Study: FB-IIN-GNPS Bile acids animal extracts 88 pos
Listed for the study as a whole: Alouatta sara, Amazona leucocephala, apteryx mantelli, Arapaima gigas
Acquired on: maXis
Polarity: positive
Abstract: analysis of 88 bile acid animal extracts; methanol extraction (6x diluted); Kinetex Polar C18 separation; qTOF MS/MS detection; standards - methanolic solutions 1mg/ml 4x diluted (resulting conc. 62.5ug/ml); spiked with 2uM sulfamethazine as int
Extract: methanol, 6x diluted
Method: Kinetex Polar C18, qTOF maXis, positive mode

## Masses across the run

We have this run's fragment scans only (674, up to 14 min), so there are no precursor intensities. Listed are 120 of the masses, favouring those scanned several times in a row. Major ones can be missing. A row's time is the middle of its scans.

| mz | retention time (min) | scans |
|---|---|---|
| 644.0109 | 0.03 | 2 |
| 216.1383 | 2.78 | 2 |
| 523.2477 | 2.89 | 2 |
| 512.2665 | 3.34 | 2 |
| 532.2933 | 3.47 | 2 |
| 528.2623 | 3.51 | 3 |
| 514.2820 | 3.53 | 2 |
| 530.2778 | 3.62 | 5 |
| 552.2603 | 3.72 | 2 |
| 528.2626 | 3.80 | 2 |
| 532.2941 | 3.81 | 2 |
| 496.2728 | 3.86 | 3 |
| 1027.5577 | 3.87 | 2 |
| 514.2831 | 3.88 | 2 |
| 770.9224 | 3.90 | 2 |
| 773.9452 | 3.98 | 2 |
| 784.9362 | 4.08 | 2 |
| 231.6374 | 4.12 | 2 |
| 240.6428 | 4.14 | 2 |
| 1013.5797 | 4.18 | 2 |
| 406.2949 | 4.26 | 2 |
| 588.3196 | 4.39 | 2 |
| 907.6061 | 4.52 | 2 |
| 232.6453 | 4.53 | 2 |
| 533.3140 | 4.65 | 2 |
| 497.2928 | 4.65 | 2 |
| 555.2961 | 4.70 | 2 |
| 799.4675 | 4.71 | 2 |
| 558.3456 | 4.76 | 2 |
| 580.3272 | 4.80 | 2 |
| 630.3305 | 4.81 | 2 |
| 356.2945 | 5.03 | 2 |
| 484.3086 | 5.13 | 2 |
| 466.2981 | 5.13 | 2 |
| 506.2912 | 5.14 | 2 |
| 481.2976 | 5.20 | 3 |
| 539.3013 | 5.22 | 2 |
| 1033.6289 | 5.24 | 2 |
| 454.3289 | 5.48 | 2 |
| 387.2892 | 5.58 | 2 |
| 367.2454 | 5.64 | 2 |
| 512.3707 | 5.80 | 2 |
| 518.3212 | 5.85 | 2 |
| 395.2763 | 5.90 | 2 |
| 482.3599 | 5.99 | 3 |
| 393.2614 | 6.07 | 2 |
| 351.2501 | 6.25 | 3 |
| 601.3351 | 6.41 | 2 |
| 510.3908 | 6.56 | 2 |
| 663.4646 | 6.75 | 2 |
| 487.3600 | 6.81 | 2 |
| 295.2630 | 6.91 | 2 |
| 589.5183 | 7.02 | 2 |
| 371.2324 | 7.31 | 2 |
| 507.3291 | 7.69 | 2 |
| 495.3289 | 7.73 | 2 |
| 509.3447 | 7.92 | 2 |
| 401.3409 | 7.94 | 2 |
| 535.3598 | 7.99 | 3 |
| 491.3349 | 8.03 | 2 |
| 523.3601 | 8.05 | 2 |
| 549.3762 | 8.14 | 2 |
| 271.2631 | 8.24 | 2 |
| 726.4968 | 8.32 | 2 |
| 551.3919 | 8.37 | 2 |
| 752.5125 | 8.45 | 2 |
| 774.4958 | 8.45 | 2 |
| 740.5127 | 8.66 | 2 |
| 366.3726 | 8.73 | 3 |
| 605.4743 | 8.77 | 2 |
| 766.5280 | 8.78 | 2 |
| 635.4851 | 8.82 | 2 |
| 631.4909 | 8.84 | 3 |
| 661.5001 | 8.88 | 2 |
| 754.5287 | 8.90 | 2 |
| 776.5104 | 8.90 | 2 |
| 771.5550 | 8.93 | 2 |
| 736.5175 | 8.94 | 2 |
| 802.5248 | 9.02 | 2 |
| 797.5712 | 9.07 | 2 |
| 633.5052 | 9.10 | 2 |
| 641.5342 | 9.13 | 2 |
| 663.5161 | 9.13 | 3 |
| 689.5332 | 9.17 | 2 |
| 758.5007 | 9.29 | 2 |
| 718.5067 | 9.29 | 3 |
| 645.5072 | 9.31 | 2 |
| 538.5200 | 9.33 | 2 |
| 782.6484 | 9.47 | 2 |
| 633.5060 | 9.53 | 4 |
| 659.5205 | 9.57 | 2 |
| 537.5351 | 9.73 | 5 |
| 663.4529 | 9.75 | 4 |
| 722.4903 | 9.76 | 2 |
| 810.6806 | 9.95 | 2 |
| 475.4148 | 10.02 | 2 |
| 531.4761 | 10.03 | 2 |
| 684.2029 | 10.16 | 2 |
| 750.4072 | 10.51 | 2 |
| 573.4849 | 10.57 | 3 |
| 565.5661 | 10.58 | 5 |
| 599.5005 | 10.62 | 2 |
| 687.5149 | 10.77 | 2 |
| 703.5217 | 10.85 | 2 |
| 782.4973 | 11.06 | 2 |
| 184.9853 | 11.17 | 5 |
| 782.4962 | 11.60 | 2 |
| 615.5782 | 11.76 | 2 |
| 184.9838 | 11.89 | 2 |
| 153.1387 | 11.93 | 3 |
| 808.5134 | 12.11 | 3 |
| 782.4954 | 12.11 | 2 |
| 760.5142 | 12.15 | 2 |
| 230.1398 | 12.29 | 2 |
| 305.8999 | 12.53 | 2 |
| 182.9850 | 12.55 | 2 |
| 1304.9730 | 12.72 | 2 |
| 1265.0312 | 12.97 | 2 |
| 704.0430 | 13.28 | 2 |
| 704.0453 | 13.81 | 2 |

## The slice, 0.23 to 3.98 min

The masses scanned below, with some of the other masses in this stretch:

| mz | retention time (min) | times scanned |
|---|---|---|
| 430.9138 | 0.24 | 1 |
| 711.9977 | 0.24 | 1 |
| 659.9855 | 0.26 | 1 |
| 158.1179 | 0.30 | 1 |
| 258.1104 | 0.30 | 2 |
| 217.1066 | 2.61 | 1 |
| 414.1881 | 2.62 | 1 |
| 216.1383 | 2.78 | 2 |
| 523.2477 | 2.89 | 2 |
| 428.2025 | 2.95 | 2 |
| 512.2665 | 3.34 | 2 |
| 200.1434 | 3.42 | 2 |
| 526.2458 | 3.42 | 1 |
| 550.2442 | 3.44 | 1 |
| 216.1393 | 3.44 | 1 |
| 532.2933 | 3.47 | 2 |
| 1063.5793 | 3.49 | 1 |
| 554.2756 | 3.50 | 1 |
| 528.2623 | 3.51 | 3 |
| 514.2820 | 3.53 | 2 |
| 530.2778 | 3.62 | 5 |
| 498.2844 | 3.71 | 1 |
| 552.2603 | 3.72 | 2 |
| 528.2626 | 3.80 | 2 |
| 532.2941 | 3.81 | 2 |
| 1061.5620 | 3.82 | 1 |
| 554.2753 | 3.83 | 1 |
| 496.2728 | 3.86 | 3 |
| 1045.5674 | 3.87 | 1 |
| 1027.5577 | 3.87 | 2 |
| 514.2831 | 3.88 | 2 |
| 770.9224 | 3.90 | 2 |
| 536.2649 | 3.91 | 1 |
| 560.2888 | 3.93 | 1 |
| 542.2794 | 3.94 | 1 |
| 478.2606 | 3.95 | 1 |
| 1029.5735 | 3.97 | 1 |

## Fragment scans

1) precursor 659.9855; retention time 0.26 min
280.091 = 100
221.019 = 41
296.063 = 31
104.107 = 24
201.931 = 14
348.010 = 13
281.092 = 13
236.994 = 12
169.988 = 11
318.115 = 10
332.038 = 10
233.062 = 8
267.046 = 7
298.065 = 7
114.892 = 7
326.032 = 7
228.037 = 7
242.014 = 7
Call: Reads as inorganic or metal-containing ion. A better scan would help confirm this. Confidence 0.69.

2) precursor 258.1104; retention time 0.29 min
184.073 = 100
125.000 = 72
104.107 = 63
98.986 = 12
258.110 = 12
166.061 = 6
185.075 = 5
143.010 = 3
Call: Formula C8H20NO6P, ion [M+H]+. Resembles Glycero-3-phosphocholine (C[N+](C)(C)CCOP(=O)([O-])OCC(O)CO) but not peak for peak; possibly an isomer.
Peaks: m/z 104.107 C5H14NO+; m/z 125.000 C2H6O4P+; m/z 184.073 C5H15NO4P+ (C3H6O2 lost); m/z 258.110 C8H21NO6P+ precursor

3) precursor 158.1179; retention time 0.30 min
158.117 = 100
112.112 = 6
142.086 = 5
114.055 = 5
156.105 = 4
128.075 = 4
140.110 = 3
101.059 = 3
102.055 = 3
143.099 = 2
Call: Ion formula probably C8H16NO2+. Confidence 0.73.
Peaks: m/z 101.059 C5H9O2+ (C3H7N lost); m/z 102.055 C4H8NO2+ (C4H8 lost); m/z 112.112 C7H14N+ (CH2O2 lost); m/z 114.055 C5H8NO2+ (C3H8 lost); m/z 142.086 C7H12NO2+ (CH4 lost); m/z 158.117 C8H16NO2+ precursor

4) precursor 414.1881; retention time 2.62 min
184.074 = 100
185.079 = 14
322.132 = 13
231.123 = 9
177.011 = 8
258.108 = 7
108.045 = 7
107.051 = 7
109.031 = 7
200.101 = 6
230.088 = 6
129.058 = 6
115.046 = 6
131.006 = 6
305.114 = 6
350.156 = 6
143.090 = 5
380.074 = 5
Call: Low-mass fragments fit 108.045 C6H6NO+. No confident formula. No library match.

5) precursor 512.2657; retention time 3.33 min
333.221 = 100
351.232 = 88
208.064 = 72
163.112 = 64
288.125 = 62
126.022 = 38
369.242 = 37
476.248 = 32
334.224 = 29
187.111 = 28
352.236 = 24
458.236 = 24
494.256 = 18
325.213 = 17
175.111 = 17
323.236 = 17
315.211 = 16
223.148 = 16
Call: Composition C26H42NO7S+; not identified further. Confidence 0.99.
Peaks: m/z 126.022 C2H8NO3S+; m/z 163.112 C11H15O+; m/z 175.111 C12H15O+; m/z 187.111 C13H15O+; m/z 208.064 C7H14NO4S+; m/z 223.148 C17H19+; m/z 288.125 C13H22NO4S+; m/z 315.211 C24H27+; m/z 323.236 C23H31O+; m/z 333.221 C24H29O+; m/z 351.232 C24H31O2+; m/z 369.242 C24H33O3+; m/z 458.236 C26H36NO4S+ (3 H2O lost); m/z 476.248 C26H38NO5S+ (2 H2O lost); m/z 494.256 C26H40NO6S+ (H2O lost)

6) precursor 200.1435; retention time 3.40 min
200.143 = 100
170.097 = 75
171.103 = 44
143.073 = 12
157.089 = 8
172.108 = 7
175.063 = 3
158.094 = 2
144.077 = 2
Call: Likely formula C14H17N ([M+H]+, ion C14H18N+). Confidence 0.98.
Peaks: m/z 143.073 C10H9N+•; m/z 157.089 C11H11N+•; m/z 170.097 C12H12N+ (C2H6 lost); m/z 171.103 C12H13N+•; m/z 200.143 C14H18N+ precursor

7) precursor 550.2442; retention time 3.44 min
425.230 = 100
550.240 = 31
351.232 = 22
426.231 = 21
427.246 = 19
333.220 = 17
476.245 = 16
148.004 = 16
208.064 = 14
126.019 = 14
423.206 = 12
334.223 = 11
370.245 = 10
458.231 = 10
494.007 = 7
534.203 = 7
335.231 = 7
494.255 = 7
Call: Likely formula C26H41NO8S ([M+Na]+, ion C26H41NNaO8S+). Confidence 0.98.
Peaks: m/z 126.019 C5H4NO3+; m/z 148.004 C2H7NNaO3S+; m/z 208.064 C7H14NO4S+; m/z 333.220 C24H29O+; m/z 334.223 C16H32NO6+; m/z 423.206 C19H35O8S+; m/z 425.230 C24H34NaO5+; m/z 427.246 C24H36NaO5+; m/z 494.255 C24H41NNaO6S+ (C2O2 lost); m/z 550.240 C26H41NNaO8S+ precursor
Structure candidates for C26H41NO8S [M+Na]+, most likely first: CC(CCC(=O)NCCS(=O)(=O)O)C1CCC2C3C(O)CC4CC(O)CCC4(C)C3C(=O)C(=O)C12C (in silico), p=0.10; something else, p=0.90

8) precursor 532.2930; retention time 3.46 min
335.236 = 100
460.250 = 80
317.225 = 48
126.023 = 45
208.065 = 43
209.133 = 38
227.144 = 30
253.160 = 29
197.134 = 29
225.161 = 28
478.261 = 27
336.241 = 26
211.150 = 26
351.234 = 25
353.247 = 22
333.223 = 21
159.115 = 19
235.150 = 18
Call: Likely formula C26H45NO8S ([M+H]+, ion C26H46NO8S+). Confidence 0.95.
Peaks: m/z 208.065 C7H14NO4S+; m/z 209.133 C16H17+; m/z 227.144 C16H19O+; m/z 317.225 C24H29+; m/z 333.223 C24H29O+; m/z 335.236 C24H31O+; m/z 351.234 C21H35O2S+; m/z 353.247 C24H33O2+; m/z 460.250 C23H40O7S+•; m/z 478.261 C26H40NO5S+ (3 H2O lost)
Structure candidates for C26H45NO8S [M+H]+, most likely first: CC(CCC(=O)NCCS(=O)(=O)O)C1CCC2(O)C3C(O)CC4CC(O)CC(O)C4(C)C3CCC12C, p=0.04; CC(CCC(=O)NCCS(=O)(=O)O)C1CCC2C3C(O)C(O)C4CC(O)CCC4(C)C3CC(O)C12C (in silico), p=0.03; CC(CCC(=O)NCCS(=O)(=O)O)C1CCC2C3C(O)CC4CC(O)CC(O)C4(C)C3CC(O)C12C (in silico), p=0.03; something else, p=0.90

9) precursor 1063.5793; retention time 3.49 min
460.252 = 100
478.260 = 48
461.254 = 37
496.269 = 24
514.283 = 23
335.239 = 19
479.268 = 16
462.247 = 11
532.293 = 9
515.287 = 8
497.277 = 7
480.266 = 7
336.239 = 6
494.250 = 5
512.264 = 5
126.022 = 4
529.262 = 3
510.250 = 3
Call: Composition C52H91N2O16S2+; not identified further. Confidence 0.94.
Peaks: m/z 460.252 C26H38NO4S+; m/z 494.250 C33H36NOS+; m/z 514.283 C26H44NO7S+

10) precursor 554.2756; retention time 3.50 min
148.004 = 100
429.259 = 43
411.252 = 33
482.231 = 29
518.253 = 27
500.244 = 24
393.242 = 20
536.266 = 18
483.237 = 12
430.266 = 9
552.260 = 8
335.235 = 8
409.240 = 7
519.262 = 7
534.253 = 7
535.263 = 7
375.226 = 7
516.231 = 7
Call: Comes out with scan 8, and the two masses fit one molecule, C26H45NO8S, as [M+H]+ there and [M+Na]+ here. So this ion is probably C26H45NNaO8S+.
Peaks: m/z 148.004 C2H7NNaO3S+; m/z 393.242 C21H38NaO3S+; m/z 409.240 C23H37O4S+; m/z 429.259 C24H38NaO5+; m/z 482.231 C23H39NaO7S+•; m/z 483.237 C23H40NaO7S+ (C3H5NO lost); m/z 536.266 C26H43NNaO7S+ (H2O lost)

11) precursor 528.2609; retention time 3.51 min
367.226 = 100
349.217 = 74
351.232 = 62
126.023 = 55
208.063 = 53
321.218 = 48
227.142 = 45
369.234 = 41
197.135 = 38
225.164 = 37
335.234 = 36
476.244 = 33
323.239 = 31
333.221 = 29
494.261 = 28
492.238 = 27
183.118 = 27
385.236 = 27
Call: Elutes with scan 7, and together they fit one molecule, C26H41NO8S, as [M+Na]+ there and [M+H]+ here. That would make the ion C26H42NO8S+.
Peaks: m/z 126.023 C2H8NO3S+; m/z 183.118 C14H15+; m/z 208.063 C7H14NO4S+; m/z 225.164 C17H21+; m/z 333.221 C24H29O+; m/z 349.217 C24H29O2+; m/z 351.232 C24H31O2+; m/z 367.226 C24H31O3+; m/z 369.234 C20H35NO3S+•; m/z 385.236 C24H33O4+; m/z 476.244 C23H40O8S+•
Structure candidates for C26H38O8S [M+NH4]+, most likely first: CC(CCC(=O)OCCS(=O)(=O)O)C1CCC2C3C(=O)CC4CC(=O)CCC4(C)C3CC(=O)C12C, p=0.10; something else, p=0.90

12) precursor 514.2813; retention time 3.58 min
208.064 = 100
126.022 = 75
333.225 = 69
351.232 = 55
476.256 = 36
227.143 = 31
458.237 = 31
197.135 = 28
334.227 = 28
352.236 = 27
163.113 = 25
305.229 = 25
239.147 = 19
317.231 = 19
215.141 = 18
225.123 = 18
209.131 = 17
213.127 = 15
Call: Comes out with scan 8, and together they fit one molecule, C26H45NO8S, as [M+H]+ there and [M+H-H2O]+ here. The ion is then C26H44NO7S+.
Peaks: m/z 126.022 C2H8NO3S+; m/z 197.135 C12H21S+; m/z 208.064 C7H14NO4S+; m/z 213.127 C15H17O+; m/z 227.143 C16H19O+; m/z 239.147 C14H23OS+; m/z 305.229 C20H33S+; m/z 317.231 C17H33O5+; m/z 333.225 C21H33OS+; m/z 351.232 C24H31O2+
Structure candidates for C26H43NO7S [M+H]+, most likely first: 7-oxo-taurodeoxycholate, CC(CCC(=O)NCCS(=O)(=O)O)C1CCC2C3C(=O)CC4CC(O)CCC4(C)C3CC(O)C12C, p=0.35; something else, p=0.65

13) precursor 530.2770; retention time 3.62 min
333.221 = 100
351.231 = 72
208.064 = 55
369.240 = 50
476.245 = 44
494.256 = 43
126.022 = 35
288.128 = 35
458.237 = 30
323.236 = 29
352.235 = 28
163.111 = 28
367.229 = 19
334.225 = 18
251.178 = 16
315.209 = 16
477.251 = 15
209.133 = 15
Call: Likely formula C26H43NO8S ([M+H]+, ion C26H44NO8S+). A better scan would help confirm this. Confidence 0.90.
Peaks: m/z 126.022 C2H8NO3S+; m/z 163.111 C11H15O+; m/z 208.064 C7H14NO4S+; m/z 209.133 C16H17+; m/z 251.178 C19H23+; m/z 323.236 C23H31O+; m/z 333.221 C24H29O+; m/z 351.231 C24H31O2+; m/z 367.229 C21H35O3S+; m/z 458.237 C26H36NO4S+; m/z 476.245 C26H38NO5S+ (3 H2O lost); m/z 494.256 C26H40NO6S+ (2 H2O lost)

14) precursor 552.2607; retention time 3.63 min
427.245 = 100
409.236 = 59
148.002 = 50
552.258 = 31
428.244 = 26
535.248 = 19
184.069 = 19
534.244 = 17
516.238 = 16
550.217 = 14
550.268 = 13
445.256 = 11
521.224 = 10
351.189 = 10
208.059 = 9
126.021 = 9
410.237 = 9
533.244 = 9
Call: Likely formula C26H43NO8S ([M+Na]+, ion C26H43NNaO8S+). Confidence 0.76.
Peaks: m/z 126.021 C2H8NO3S+; m/z 427.245 C24H36NaO5+; m/z 445.256 C24H38NaO6+; m/z 552.258 C26H43NNaO8S+ precursor

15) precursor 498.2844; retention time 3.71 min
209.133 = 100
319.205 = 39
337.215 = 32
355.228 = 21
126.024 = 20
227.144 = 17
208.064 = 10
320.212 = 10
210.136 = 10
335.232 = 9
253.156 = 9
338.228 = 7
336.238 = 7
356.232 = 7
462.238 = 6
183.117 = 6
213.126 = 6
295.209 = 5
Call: Ion formula probably C29H40NO6+. Confidence 0.54.
Peaks: m/z 183.117 C14H15+; m/z 209.133 C16H17+; m/z 319.205 C23H27O+; m/z 355.228 C26H29N+•

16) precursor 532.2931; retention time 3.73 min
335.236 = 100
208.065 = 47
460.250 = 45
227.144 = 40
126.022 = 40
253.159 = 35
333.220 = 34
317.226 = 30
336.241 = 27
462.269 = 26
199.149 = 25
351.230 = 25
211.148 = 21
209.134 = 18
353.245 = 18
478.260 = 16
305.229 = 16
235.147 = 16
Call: Likely formula C26H45NO8S ([M+H]+, ion C26H46NO8S+). A better scan would help confirm this. Confidence 0.72.
Peaks: m/z 126.022 C2H8NO3S+; m/z 199.149 C15H19+; m/z 211.148 C16H19+; m/z 235.147 C18H19+; m/z 253.159 C18H21O+; m/z 305.229 C20H33S+; m/z 317.226 C24H29+; m/z 335.236 C24H31O+; m/z 351.230 C24H31O2+; m/z 460.250 C26H38NO4S+

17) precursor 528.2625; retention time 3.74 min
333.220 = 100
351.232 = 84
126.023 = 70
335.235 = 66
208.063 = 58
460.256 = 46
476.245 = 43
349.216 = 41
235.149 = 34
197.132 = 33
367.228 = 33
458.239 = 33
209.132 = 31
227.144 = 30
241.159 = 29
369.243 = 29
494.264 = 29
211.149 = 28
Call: Ion formula probably C26H42NO8S+. This spectrum alone may not be enough to confirm it. Confidence 0.65.
Peaks: m/z 126.023 C2H8NO3S+; m/z 197.132 C15H17+; m/z 209.132 C16H17+; m/z 211.149 C16H19+; m/z 227.144 C16H19O+; m/z 235.149 C18H19+; m/z 241.159 C17H21O+; m/z 333.220 C24H29O+; m/z 349.216 C24H29O2+; m/z 351.232 C24H31O2+; m/z 367.228 C24H31O3+; m/z 369.243 C24H33O3+

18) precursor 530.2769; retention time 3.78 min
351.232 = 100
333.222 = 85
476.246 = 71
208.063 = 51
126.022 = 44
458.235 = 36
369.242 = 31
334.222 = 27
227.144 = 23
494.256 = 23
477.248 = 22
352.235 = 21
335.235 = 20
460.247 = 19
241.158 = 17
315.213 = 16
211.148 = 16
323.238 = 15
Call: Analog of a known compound (CC(CCC(=O)NCCS(=O)(=O)O)C1CCC2C3C(O)CC4CC(=O)CCC4(C)C3CC(O)C12C); mass difference +15.9949, +O. Ion C26H44NO8S+, neutral C26H43NO8S. The link is tentative.
Peaks: m/z 126.022 C2H8NO3S+; m/z 208.063 C7H14NO4S+; m/z 211.148 C16H19+; m/z 227.144 C16H19O+; m/z 333.222 C24H29O+; m/z 351.232 C24H31O2+; m/z 369.242 C24H33O3+; m/z 476.246 C26H38NO5S+ (3 H2O lost); m/z 494.256 C26H40NO6S+ (2 H2O lost)

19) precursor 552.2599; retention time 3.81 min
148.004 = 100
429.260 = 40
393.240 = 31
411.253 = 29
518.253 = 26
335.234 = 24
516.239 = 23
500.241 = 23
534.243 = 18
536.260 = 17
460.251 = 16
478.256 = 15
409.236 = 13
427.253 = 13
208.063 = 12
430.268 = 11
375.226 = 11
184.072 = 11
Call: Likely formula C26H43NO8S ([M+Na]+, ion C26H43NNaO8S+). This ion alone may not settle the call. Confidence 0.90.
Peaks: m/z 148.004 C2H7NNaO3S+; m/z 335.234 C22H32NaO+; m/z 411.253 C21H40NaO4S+; m/z 427.253 C23H39O5S+; m/z 429.260 C24H38NaO5+; m/z 430.268 C24H39NaO5+•

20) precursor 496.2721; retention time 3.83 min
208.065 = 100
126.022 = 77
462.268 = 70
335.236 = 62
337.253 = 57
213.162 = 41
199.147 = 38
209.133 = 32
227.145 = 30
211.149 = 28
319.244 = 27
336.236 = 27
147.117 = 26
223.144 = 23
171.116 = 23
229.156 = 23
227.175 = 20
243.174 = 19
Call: Comes out with scan 16, and together they fit one molecule, C26H45NO8S, as [M+H]+ there and [M+H-2H2O]+ here. So this ion is probably C26H42NO6S+.

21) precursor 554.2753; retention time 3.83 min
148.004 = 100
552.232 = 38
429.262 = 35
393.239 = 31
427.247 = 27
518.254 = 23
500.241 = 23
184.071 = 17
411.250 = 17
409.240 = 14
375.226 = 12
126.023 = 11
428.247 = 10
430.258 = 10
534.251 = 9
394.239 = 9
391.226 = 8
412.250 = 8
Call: Elutes with scan 16, and the two masses fit one molecule, C26H45NO8S, as [M+H]+ there and [M+Na]+ here. So this ion is probably C26H45NNaO8S+.
Peaks: m/z 391.226 C21H36NaO3S+; m/z 394.239 C20H37NNaO3S+; m/z 428.247 C22H38NO5S+; m/z 429.262 C24H38NaO5+
Structure candidates for C26H45NO8S [M+Na]+, most likely first: CC(CCC(=O)NCCS(=O)(=O)O)C1CCC2C3C(O)C(O)C4CC(O)CCC4(C)C3CC(O)C12C (in silico), p=0.07; CC(CCC(=O)NCCS(=O)(=O)O)C1CCC2(O)C3C(O)CC4CC(O)CC(O)C4(C)C3CCC12C, p=0.06; CC(CCC(=O)NCCS(=O)(=O)O)C1CCC2C3C(O)CC4CC(O)C(O)CC4(C)C3CC(O)C12C (in silico), p=0.03; CC(CCC(=O)NCCS(=O)(=O)O)C1C(O)CC2C3C(O)CC4CC(O)CCC4(C)C3CC(O)C21C (in silico), p=0.03; something else, p=0.81

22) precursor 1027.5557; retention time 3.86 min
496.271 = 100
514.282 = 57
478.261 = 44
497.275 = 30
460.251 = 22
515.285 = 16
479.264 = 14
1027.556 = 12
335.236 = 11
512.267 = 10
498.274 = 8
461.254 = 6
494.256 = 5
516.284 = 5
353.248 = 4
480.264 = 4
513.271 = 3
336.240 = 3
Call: Composition C52H87N2O14S2+; not identified further. Confidence 0.99. Class: Steroids and steroid derivatives.
Peaks: m/z 460.251 C26H38NO4S+; m/z 512.267 C26H42NO7S+; m/z 1027.556 C52H87N2O14S2+ precursor

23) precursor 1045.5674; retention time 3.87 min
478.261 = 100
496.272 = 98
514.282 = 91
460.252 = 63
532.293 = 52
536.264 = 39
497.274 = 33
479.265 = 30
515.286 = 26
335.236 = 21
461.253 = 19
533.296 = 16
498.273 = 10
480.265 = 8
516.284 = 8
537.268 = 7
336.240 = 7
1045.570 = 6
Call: Ion formula probably C52H89N2O15S2+. This ion alone may not settle the call. Confidence 0.82.
Peaks: m/z 460.252 C26H38NO4S+; m/z 496.272 C26H42NO6S+; m/z 498.273 C22H44NO9S+; m/z 1045.570 C52H89N2O15S2+ precursor

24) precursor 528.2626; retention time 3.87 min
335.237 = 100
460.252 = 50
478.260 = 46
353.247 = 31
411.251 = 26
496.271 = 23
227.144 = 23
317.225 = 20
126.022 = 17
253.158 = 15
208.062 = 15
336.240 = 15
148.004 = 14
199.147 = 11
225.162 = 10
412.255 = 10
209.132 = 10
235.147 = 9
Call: Ion formula probably C26H42NO8S+. This spectrum alone may not be enough to confirm it.

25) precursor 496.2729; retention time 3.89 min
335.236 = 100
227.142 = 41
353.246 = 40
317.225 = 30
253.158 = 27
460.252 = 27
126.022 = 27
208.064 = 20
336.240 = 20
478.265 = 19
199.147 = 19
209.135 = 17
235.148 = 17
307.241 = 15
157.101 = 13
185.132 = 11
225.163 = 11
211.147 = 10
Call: Comes out with scan 16, and the two masses fit one molecule, C26H45NO8S, as [M+H]+ there and [M+H-2H2O]+ here. So this ion is probably C26H42NO6S+.
Peaks: m/z 126.022 C2H8NO3S+; m/z 157.101 C12H13+; m/z 185.132 C14H17+; m/z 199.147 C15H19+; m/z 208.064 C7H14NO4S+; m/z 225.163 C17H21+; m/z 227.142 C16H19O+; m/z 235.148 C18H19+; m/z 253.158 C18H21O+; m/z 307.241 C23H31+; m/z 335.236 C24H31O+; m/z 353.246 C24H33O2+; m/z 460.252 C26H38NO4S+ (2 H2O lost)

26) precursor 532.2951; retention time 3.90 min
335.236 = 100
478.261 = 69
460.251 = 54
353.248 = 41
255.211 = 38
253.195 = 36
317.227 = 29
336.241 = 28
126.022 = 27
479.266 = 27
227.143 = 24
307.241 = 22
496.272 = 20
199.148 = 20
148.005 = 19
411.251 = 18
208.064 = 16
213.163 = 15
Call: Ion formula probably C26H46NO8S+. Confidence 0.57.
Peaks: m/z 126.022 C2H8NO3S+; m/z 199.148 C15H19+; m/z 208.064 C7H14NO4S+; m/z 213.163 C16H21+; m/z 227.143 C16H19O+; m/z 253.195 C19H25+; m/z 255.211 C19H27+; m/z 307.241 C23H31+; m/z 317.227 C24H29+; m/z 335.236 C24H31O+; m/z 353.248 C24H33O2+; m/z 460.251 C26H38NO4S+; m/z 478.261 C26H40NO5S+ (3 H2O lost); m/z 496.272 C26H42NO6S+ (2 H2O lost)

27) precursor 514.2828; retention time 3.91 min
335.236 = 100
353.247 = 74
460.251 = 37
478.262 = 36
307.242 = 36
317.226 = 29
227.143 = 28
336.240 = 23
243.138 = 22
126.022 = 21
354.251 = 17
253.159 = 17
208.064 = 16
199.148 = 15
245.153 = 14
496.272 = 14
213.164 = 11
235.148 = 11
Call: Elutes with scan 16, and together they fit one molecule, C26H45NO8S, as [M+H]+ there and [M+H-H2O]+ here. That would make the ion C26H44NO7S+.
Peaks: m/z 126.022 C2H8NO3S+; m/z 199.148 C15H19+; m/z 208.064 C7H14NO4S+; m/z 213.164 C16H21+; m/z 227.143 C16H19O+; m/z 235.148 C18H19+; m/z 243.138 C16H19O2+; m/z 245.153 C16H21O2+; m/z 253.159 C18H21O+; m/z 307.242 C23H31+; m/z 317.226 C24H29+; m/z 335.236 C24H31O+; m/z 353.247 C24H33O2+; m/z 460.251 C26H38NO4S+ (3 H2O lost); m/z 478.262 C26H40NO5S+ (2 H2O lost); m/z 496.272 C26H42NO6S+ (H2O lost)

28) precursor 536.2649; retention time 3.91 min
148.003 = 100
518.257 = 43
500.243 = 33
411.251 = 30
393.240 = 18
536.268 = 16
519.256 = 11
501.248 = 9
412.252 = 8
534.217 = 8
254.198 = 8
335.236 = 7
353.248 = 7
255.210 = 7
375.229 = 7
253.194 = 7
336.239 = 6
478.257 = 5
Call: Composition C26H43NNaO7S+; not identified further. Confidence 0.94. Class: Steroids and steroid derivatives.
Peaks: m/z 253.194 C19H25+; m/z 255.210 C19H27+; m/z 335.236 C24H31O+; m/z 336.239 C16H34NO6+; m/z 411.251 C24H36NaO4+; m/z 536.268 C26H43NNaO7S+ precursor

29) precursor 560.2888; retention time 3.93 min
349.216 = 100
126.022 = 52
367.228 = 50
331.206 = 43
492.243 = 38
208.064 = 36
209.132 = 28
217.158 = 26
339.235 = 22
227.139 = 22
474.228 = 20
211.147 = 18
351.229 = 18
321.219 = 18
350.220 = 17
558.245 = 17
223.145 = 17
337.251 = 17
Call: Ion formula probably C27H46NO9S+. Confidence 0.54.
Peaks: m/z 126.022 C2H8NO3S+; m/z 208.064 C7H14NO4S+; m/z 209.132 C16H17+; m/z 217.158 C15H21O+; m/z 331.206 C24H27O+; m/z 337.251 C24H33O+; m/z 339.235 C20H35O2S+; m/z 349.216 C24H29O2+; m/z 474.228 C23H38O8S+•; m/z 492.243 C26H38NO6S+

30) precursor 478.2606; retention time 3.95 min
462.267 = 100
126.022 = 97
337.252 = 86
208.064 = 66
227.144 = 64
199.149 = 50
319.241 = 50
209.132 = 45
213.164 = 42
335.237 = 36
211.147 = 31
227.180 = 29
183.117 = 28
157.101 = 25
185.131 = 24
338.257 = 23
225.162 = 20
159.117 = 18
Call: Ion formula probably C26H40NO5S+. Confidence 0.58.
Peaks: m/z 126.022 C2H8NO3S+; m/z 157.101 C12H13+; m/z 159.117 C12H15+; m/z 183.117 C14H15+; m/z 199.149 C15H19+; m/z 208.064 C7H14NO4S+; m/z 209.132 C16H17+; m/z 211.147 C16H19+; m/z 213.164 C16H21+; m/z 227.144 C16H19O+; m/z 227.180 C17H23+; m/z 319.241 C24H31+; m/z 335.237 C24H31O+; m/z 337.252 C24H33O+

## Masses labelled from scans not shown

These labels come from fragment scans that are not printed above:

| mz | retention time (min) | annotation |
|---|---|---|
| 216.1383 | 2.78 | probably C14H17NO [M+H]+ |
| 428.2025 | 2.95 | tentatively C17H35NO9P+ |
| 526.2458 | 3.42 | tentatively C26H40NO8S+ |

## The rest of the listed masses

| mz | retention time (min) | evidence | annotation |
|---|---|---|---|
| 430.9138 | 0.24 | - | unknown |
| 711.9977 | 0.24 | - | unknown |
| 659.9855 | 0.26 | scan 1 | probably an inorganic or metal-containing ion |
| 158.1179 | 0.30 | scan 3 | tentatively C8H16NO2+ |
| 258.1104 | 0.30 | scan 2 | tentatively Glycero-3-phosphocholine or an isomer, C8H20NO6P [M+H]+ |
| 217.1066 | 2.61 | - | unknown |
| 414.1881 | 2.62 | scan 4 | unknown |
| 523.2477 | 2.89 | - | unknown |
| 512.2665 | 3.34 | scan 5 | C26H42NO7S+ |
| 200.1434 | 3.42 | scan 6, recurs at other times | probably C14H17N [M+H]+ (perhaps background, or a peak's tail) |
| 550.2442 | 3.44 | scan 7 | probably C26H41NO8S [M+Na]+ |
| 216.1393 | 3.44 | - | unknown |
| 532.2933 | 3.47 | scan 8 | probably C26H45NO8S [M+H]+ |
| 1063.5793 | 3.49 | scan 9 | C52H91N2O16S2+ |
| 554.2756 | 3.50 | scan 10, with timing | probably [M+Na]+ of the molecule that gives 532.2933 (C26H45NO8S) |
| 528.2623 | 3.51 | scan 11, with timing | probably [M+H]+ of the molecule that gives 550.2442 (C26H41NO8S) |
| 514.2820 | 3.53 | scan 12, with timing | probably [M+H-H2O]+ of the molecule that gives 532.2933 (C26H45NO8S) |
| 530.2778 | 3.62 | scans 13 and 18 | probably C26H43NO8S [M+H]+ |
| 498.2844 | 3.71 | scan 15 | tentatively C29H40NO6+ |
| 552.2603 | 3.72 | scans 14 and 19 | probably C26H43NO8S [M+Na]+ |
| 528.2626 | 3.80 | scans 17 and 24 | tentatively C26H42NO8S+ |
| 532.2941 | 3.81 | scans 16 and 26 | probably C26H45NO8S [M+H]+ |
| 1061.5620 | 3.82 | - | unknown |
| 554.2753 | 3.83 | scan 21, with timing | probably [M+Na]+ of the molecule that gives 532.2941 (C26H45NO8S) |
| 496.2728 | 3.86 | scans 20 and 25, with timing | probably [M+H-2H2O]+ of the molecule that gives 532.2941 (C26H45NO8S) |
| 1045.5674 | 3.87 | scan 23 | tentatively C52H89N2O15S2+ |
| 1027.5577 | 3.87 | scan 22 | C52H87N2O14S2+ |
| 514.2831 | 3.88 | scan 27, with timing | probably [M+H-H2O]+ of the molecule that gives 532.2941 (C26H45NO8S) |
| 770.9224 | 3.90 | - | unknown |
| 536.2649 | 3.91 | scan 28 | C26H43NNaO7S+ |
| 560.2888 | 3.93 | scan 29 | tentatively C27H46NO9S+ |
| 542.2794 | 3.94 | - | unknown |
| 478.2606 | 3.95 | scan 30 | tentatively C26H40NO5S+ |
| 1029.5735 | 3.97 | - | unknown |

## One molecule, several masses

- At 3.44 min, 2 masses probably come from one molecule, C26H41NO8S: 550.2442 [M+Na]+ and 528.2623 [M+H]+.
- At 3.47 min, 3 masses probably come from one molecule, C26H45NO8S: 532.2933 [M+H]+, 554.2756 [M+Na]+ and 514.2820 [M+H-H2O]+.
- At 3.81 min, 4 masses probably come from one molecule, C26H45NO8S: 532.2941 [M+H]+, 554.2753 [M+Na]+, 514.2831 [M+H-H2O]+ and 496.2728 [M+H-2H2O]+.